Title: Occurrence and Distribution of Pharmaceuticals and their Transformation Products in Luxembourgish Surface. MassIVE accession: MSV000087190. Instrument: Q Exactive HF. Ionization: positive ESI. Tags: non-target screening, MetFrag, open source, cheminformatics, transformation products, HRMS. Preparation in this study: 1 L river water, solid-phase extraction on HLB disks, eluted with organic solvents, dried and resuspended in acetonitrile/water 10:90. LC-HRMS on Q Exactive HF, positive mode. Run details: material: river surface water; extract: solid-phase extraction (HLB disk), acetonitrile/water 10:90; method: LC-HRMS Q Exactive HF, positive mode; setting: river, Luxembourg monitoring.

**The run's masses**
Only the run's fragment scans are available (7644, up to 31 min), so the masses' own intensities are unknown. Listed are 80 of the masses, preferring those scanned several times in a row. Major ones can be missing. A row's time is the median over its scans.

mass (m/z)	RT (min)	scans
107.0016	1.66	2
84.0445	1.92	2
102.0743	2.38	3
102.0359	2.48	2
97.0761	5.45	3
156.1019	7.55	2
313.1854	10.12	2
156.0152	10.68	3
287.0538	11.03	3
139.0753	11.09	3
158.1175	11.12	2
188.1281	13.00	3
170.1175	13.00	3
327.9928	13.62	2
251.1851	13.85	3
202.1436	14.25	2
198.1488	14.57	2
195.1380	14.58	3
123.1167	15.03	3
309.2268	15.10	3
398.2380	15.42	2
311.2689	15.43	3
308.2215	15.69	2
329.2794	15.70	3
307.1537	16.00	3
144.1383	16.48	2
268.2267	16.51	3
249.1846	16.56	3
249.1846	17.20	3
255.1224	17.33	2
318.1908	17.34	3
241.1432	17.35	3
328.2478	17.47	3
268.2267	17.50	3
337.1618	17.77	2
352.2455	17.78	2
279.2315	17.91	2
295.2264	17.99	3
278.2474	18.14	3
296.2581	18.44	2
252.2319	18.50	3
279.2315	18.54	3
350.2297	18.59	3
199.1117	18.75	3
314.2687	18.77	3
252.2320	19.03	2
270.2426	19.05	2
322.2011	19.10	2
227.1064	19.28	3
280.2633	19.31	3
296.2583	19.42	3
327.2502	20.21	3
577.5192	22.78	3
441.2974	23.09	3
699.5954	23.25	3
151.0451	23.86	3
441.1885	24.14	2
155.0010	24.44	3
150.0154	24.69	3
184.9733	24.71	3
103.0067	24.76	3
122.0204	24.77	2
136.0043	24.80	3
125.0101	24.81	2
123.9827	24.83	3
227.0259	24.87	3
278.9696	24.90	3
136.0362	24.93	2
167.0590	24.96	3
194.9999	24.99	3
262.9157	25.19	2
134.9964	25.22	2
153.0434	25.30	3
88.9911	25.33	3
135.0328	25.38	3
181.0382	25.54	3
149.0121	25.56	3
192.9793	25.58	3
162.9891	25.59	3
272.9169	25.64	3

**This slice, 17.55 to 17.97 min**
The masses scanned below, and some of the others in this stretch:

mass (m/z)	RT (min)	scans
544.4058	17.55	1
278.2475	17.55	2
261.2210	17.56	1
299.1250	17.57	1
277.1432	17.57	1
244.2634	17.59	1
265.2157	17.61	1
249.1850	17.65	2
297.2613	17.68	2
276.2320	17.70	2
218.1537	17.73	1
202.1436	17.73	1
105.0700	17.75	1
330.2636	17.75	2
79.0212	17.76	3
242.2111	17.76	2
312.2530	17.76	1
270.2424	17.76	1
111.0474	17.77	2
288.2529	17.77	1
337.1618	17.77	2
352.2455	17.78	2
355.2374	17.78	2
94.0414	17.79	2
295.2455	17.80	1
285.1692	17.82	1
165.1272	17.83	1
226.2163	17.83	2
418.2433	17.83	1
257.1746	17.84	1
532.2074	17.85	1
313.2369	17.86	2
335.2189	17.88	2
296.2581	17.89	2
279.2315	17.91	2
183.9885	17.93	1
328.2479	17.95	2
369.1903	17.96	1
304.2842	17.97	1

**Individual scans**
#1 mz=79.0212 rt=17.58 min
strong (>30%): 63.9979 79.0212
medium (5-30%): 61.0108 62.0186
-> Best structure, with high confidence: Dimethyl sulfoxide, C[S+](C)[O-] (C2H6OS, [M+H]+).
Peaks:
  61.0108 C2H5S+ (H2O lost)
  79.0212 C2H7OS+ precursor
Possible structures for C2H6OS [M+H]+ (probability):
  Dimethyl sulfoxide, C[S+](C)[O-]: 0.90
  other: 0.10

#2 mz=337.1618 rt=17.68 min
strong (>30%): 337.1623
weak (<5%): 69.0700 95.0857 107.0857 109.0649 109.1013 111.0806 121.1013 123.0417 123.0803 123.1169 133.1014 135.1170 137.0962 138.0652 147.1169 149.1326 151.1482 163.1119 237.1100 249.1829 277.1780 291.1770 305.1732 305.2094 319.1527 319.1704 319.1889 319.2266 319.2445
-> Ion formula probably C16H26NaO6+. Another ion of the same compound would help confirm this.
Peaks:
  69.0700 C5H9+
  95.0857 C7H11+
  107.0857 C8H11+
  109.0649 C7H9O+
  109.1013 C8H13+
  111.0806 C7H11O+
  121.1013 C9H13+
  123.0417 C5H8NaO2+
  123.0803 C8H11O+
  123.1169 C9H15+
  133.1014 C10H13+
  135.1170 C10H15+
  137.0962 C9H13O+
  147.1169 C11H15+
  149.1326 C11H17+
  151.1482 C11H19+
  163.1119 C11H15O+
  237.1100 C11H18NaO4+
  249.1829 C14H26NaO2+ (C2O4 lost)
  319.1527 C16H24NaO5+ (H2O lost)
  337.1623 C16H26NaO6+ precursor

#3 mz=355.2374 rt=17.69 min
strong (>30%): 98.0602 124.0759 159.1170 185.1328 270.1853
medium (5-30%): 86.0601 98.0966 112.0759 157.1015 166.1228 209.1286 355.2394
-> Ion formula probably C22H31N2O2+. A better scan would help confirm this.
Peaks:
  86.0601 C4H8NO+
  98.0602 C5H8NO+
  98.0966 C6H12N+
  112.0759 C6H10NO+
  124.0759 C7H10NO+
  157.1015 C12H13+
  159.1170 C12H15+
  166.1228 C10H16NO+
  185.1328 C14H17+
  209.1286 C11H17N2O2+
  270.1853 C18H24NO+ (C4H7NO lost)
  355.2394 C22H31N2O2+ precursor

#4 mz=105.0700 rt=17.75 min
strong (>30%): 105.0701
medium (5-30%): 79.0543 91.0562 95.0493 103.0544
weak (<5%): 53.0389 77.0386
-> Composition C8H9+; not identified further.

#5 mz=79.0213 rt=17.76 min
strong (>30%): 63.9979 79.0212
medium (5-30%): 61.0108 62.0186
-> Best structure, with high confidence: Dimethyl sulfoxide, C[S+](C)[O-] (C2H6OS, [M+H]+).
Peaks:
  61.0108 C2H5S+ (H2O lost)
  79.0212 C2H7OS+ precursor
Possible structures for C2H6OS [M+H]+ (probability):
  Dimethyl sulfoxide, C[S+](C)[O-]: 0.90
  other: 0.10

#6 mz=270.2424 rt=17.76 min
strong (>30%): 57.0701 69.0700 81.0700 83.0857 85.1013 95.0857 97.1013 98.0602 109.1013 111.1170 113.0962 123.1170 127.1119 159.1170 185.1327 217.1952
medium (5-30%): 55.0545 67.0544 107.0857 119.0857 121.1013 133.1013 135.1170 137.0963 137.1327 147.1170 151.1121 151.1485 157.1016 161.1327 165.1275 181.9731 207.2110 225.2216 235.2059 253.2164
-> Ion formula probably C16H32NO2+. Another ion of the same compound would help confirm this.
Peaks:
  55.0545 C4H7+
  57.0701 C4H9+
  67.0544 C5H7+
  69.0700 C5H9+
  81.0700 C6H9+
  83.0857 C6H11+
  85.1013 C6H13+
  95.0857 C7H11+
  97.1013 C7H13+
  98.0602 C5H8NO+
  107.0857 C8H11+
  109.1013 C8H13+
  111.1170 C8H15+
  113.0962 C7H13O+
  119.0857 C9H11+
  121.1013 C9H13+
  123.1170 C9H15+
  127.1119 C8H15O+
  133.1013 C10H13+
  135.1170 C10H15+
  137.0963 C9H13O+
  137.1327 C10H17+
  147.1170 C11H15+
  151.1485 C11H19+
  207.2110 C15H27+ (CH5NO2 lost)
  217.1952 C16H25+ (2 H2O + NH3 lost)
  225.2216 C15H29O+ (CH3NO lost)
  235.2059 C16H27O+ (H2O + NH3 lost)
  253.2164 C16H29O2+ (NH3 lost)

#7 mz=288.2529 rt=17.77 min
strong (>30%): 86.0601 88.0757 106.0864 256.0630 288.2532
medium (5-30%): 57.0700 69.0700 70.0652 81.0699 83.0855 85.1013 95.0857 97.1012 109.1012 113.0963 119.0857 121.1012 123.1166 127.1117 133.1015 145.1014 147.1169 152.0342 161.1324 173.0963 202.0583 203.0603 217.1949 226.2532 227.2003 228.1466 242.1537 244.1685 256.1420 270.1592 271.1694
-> Ion formula probably C16H34NO3+.
Peaks:
  57.0700 C4H9+
  69.0700 C5H9+
  70.0652 C4H8N+
  81.0699 C6H9+
  83.0855 C6H11+
  85.1013 C6H13+
  86.0601 C4H8NO+
  88.0757 C4H10NO+
  95.0857 C7H11+
  97.1012 C7H13+
  106.0864 C4H12NO2+
  109.1012 C8H13+
  113.0963 C7H13O+
  119.0857 C9H11+
  121.1012 C9H13+
  123.1166 C9H15+
  127.1117 C8H15O+
  133.1015 C10H13+
  145.1014 C11H13+
  147.1169 C11H15+
  217.1949 C16H25+
  226.2532 C15H32N+ (CH2O3 lost)
  227.2003 C14H27O2+ (C2H7NO lost)
  288.2532 C16H34NO3+ precursor
Possible structures for C16H33NO3 [M+H]+ (probability):
  Lauryl diethanolamide, CCCCCCCCCCCC(=O)N(CCO)CCO: 0.10
  N-[2-(2-hydroxyethoxy)ethyl]dodecanamide, CCCCCCCCCCCC(=O)NCCOCCO: 0.06
  other: 0.84

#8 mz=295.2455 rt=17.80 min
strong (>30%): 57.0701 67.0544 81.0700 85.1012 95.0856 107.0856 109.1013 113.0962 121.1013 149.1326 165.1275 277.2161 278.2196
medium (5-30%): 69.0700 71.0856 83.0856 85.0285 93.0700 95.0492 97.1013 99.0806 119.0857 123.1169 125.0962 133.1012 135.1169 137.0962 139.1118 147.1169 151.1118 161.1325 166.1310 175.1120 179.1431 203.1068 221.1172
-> Composition C18H32NO2+; not identified further. What was isolated is the M+1 isotope of that ion.

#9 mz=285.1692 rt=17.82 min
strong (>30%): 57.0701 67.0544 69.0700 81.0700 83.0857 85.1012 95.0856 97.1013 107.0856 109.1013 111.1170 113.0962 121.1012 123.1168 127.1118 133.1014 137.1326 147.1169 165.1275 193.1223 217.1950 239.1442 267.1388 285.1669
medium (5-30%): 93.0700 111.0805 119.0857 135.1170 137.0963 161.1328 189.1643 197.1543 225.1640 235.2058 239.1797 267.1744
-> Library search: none. No formula scored well. Mass differences fit C6H10O5 to 123.1168. By mass alone: 165.1275 C11H17O+, 161.1328 C12H17+, 147.1169 C11H15+, 137.1326 C10H17+, 137.0963 C9H13O+, 135.1170 C10H15+, 133.1014 C10H13+, 127.1118 C8H15O+, 123.1168 C9H15+, 121.1012 C9H13+, 119.0857 C9H11+, 113.0962 C7H13O+, 111.1170 C8H15+, 111.0805 C7H11O+, 109.1013 C8H13+, 107.0856 C8H11+, 97.1013 C7H13+, 95.0856 C7H11+, 93.0700 C7H9+, 85.1012 C6H13+, 83.0857 C6H11+, 81.0700 C6H9+, 69.0700 C5H9+, 67.0544 C5H7+, 57.0701 C4H9+.

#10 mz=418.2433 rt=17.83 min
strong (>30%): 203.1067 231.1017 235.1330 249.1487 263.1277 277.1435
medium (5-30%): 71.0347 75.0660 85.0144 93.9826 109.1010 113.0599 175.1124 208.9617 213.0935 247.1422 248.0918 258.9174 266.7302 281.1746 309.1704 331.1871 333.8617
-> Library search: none. No formula scored well. By mass alone: 113.0599 C6H9O2+, 109.1010 C8H13+.

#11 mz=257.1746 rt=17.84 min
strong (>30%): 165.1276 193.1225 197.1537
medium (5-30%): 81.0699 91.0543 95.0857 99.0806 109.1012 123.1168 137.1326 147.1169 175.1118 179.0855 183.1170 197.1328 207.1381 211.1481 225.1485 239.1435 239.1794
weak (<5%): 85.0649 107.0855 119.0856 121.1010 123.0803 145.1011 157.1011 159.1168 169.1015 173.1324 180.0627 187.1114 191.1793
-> Ion C14H25O4+, likely [M+H]+ of C14H24O4; structure open.
Peaks:
  81.0699 C6H9+
  85.0649 C5H9O+
  91.0543 C7H7+
  95.0857 C7H11+
  99.0806 C6H11O+
  107.0855 C8H11+
  109.1012 C8H13+
  119.0856 C9H11+
  121.1010 C9H13+
  123.0803 C8H11O+
  123.1168 C9H15+
  137.1326 C10H17+
  145.1011 C11H13+
  147.1169 C11H15+
  157.1011 C12H13+
  159.1168 C12H15+
  165.1276 C11H17O+ (C3H8O3 lost)
  169.1015 C13H13+
  173.1324 C13H17+
  175.1118 C12H15O+
  187.1114 C13H15O+
  193.1225 C12H17O2+
  197.1537 C12H21O2+ (C2H4O2 lost)
  207.1381 C13H19O2+
  225.1485 C13H21O3+ (CH4O lost)

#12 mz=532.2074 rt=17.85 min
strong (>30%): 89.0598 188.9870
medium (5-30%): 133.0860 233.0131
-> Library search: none. Ranked ion formulas (unconfirmed): C20H40NO11P2+, score 0.36. By mass alone: 133.0860 C6H13O3+, 89.0598 C4H9O2+.

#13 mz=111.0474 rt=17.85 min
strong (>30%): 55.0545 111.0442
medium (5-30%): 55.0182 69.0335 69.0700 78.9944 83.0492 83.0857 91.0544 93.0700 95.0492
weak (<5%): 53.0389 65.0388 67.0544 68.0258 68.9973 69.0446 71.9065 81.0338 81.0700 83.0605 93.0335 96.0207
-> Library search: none. No formula scored well.

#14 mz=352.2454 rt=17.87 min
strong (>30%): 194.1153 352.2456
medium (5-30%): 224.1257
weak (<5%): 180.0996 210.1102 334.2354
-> Ion formula probably C18H35NNaO4+. Another ion of the same compound would help confirm this.
Peaks:
  180.0996 C8H15NNaO2+
  194.1153 C9H17NNaO2+
  210.1102 C9H17NNaO3+
  224.1257 C10H19NNaO3+
  334.2354 C18H33NNaO3+ (H2O lost)
  352.2456 C18H35NNaO4+ precursor

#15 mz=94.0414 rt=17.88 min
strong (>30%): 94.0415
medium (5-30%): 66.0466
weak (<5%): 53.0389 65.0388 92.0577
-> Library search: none. No formula scored well. Mass differences fit CO to 66.0466. By mass alone: 65.0388 C5H5+.

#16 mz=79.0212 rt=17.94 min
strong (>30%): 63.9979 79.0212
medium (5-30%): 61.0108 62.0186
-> Best structure, with high confidence: Dimethyl sulfoxide, C[S+](C)[O-] (C2H6OS, [M+H]+).
Peaks:
  61.0108 C2H5S+ (H2O lost)
  79.0212 C2H7OS+ precursor
Possible structures for C2H6OS [M+H]+ (probability):
  Dimethyl sulfoxide, C[S+](C)[O-]: 0.90
  other: 0.10

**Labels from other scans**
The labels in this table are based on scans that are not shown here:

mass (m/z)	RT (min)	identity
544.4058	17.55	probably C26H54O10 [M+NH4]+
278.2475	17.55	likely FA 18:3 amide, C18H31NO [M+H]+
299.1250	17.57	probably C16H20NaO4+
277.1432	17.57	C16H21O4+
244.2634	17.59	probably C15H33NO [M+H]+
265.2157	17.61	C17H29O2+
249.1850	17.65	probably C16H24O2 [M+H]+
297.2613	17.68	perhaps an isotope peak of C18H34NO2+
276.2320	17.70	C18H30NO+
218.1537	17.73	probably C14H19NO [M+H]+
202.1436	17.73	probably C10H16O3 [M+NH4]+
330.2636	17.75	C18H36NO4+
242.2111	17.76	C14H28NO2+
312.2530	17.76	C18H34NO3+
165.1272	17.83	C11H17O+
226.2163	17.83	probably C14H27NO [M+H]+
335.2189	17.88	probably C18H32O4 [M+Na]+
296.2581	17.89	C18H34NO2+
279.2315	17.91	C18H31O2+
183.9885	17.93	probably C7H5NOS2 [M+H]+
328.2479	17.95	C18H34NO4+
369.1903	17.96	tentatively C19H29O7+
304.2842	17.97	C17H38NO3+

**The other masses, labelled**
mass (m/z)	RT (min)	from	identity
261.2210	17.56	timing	probably [M+H-NH3]+ of the molecule that gives 278.2475 (likely FA 18:3 amide)
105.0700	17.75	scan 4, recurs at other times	probably C8H9+ (perhaps background, or a peak's tail)
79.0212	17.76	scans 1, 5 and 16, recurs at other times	Dimethyl sulfoxide, C2H6OS [M+H]+, usually a lab contaminant (perhaps background, or a peak's tail)
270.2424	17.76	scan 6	tentatively C16H32NO2+
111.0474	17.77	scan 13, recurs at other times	unknown (perhaps background, or a peak's tail)
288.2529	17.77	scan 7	tentatively C16H34NO3+
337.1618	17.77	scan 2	tentatively C16H26NaO6+
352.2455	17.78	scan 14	tentatively C18H35NNaO4+
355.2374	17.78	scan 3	tentatively C22H31N2O2+
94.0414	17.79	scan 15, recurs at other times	unknown (perhaps background, or a peak's tail)
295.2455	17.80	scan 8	perhaps an isotope peak of C18H32NO2+
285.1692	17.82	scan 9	unknown
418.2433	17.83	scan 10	unknown
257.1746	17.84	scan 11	probably C14H24O4 [M+H]+
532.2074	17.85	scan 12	unknown
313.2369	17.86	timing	probably [M+H]+ of the molecule that gives 335.2189 (C18H32O4)

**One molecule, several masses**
- At 17.55 min, 2 masses probably come from one molecule, likely FA 18:3 amide (C18H31NO): 278.2475 [M+H]+ and 261.2210 [M+H-NH3]+.
- At 17.88 min, 2 masses probably come from one molecule, C18H32O4: 335.2189 [M+Na]+ and 313.2369 [M+H]+.